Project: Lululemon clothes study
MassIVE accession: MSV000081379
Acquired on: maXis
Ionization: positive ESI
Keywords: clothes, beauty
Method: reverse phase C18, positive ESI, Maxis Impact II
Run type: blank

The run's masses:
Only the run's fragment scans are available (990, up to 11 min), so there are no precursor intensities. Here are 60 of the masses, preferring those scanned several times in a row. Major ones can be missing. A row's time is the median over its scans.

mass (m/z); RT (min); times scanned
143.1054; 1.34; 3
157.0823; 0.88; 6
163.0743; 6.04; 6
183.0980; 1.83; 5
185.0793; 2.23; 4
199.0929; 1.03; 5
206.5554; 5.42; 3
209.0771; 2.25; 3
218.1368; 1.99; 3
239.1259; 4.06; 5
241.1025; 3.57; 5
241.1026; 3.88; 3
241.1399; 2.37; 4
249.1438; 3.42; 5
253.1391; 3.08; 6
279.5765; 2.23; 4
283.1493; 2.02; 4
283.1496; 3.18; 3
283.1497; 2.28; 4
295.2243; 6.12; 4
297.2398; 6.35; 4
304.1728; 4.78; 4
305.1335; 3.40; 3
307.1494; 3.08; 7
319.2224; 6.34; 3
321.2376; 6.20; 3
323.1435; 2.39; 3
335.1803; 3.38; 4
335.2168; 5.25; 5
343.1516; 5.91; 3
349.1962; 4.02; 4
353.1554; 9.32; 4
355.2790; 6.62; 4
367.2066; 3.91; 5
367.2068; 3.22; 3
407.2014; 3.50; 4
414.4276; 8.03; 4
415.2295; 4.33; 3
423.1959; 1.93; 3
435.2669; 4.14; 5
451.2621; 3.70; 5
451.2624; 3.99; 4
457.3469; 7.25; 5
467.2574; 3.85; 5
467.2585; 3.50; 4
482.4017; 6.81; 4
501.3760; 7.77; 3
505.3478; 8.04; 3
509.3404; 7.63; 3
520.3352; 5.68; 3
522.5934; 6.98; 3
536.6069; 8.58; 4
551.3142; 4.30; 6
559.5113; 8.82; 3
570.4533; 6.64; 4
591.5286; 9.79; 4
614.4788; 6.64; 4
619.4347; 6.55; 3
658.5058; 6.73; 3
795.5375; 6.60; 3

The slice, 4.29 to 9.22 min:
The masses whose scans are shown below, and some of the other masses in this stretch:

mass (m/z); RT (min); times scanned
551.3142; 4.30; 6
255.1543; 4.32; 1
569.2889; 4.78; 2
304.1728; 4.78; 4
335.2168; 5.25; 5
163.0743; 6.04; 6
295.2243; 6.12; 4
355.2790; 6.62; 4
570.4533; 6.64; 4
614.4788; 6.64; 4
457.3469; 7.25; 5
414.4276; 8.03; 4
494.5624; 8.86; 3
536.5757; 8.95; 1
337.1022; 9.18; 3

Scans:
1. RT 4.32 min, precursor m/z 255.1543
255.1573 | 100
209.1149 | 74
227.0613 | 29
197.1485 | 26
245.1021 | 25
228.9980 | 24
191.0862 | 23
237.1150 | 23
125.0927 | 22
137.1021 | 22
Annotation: Tentative composition C12H24NaO4+. A better scan would help confirm this. Some main peaks are unassigned, so the spectrum may be mixed.

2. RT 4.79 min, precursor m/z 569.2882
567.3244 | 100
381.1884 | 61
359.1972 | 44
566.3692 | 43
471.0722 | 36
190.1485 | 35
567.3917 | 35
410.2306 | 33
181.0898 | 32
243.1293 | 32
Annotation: No confident formula. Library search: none.

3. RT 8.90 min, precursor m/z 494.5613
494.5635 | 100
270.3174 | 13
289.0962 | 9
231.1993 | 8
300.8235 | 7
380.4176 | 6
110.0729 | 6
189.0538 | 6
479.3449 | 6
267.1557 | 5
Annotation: Tentative composition C34H72N+. A better scan would help confirm this.

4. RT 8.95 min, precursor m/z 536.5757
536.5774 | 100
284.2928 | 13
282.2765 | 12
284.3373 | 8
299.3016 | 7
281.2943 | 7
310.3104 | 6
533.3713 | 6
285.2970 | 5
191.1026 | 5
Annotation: Tentative composition C36H74NO+. A better scan would help confirm this.

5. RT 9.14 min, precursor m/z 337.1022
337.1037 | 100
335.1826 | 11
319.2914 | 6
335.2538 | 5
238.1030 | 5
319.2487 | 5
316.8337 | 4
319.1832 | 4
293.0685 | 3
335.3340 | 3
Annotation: Ion formula C18H18NaO5+; adduct and structure open. Another ion of the same compound would help confirm this.

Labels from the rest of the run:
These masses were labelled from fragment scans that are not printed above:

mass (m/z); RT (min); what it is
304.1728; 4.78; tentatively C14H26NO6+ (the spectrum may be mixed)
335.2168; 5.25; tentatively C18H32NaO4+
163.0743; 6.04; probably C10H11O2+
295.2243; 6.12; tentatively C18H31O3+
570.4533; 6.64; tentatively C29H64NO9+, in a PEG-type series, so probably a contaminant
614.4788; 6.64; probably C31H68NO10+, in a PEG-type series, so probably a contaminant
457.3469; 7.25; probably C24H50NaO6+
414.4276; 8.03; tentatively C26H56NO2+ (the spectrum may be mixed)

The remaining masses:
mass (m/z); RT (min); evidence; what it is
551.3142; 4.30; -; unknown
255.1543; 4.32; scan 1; tentatively C12H24NaO4+ (the spectrum may be mixed)
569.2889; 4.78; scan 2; unknown
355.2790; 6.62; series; probably a PEG-type polymer or detergent, one of a series with steps of C2H4O
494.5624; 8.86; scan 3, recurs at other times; tentatively C34H72N+ (perhaps background, or a peak's tail)
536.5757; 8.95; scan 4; tentatively C36H74NO+
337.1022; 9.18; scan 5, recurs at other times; probably C18H18NaO5+ (perhaps background, or a peak's tail)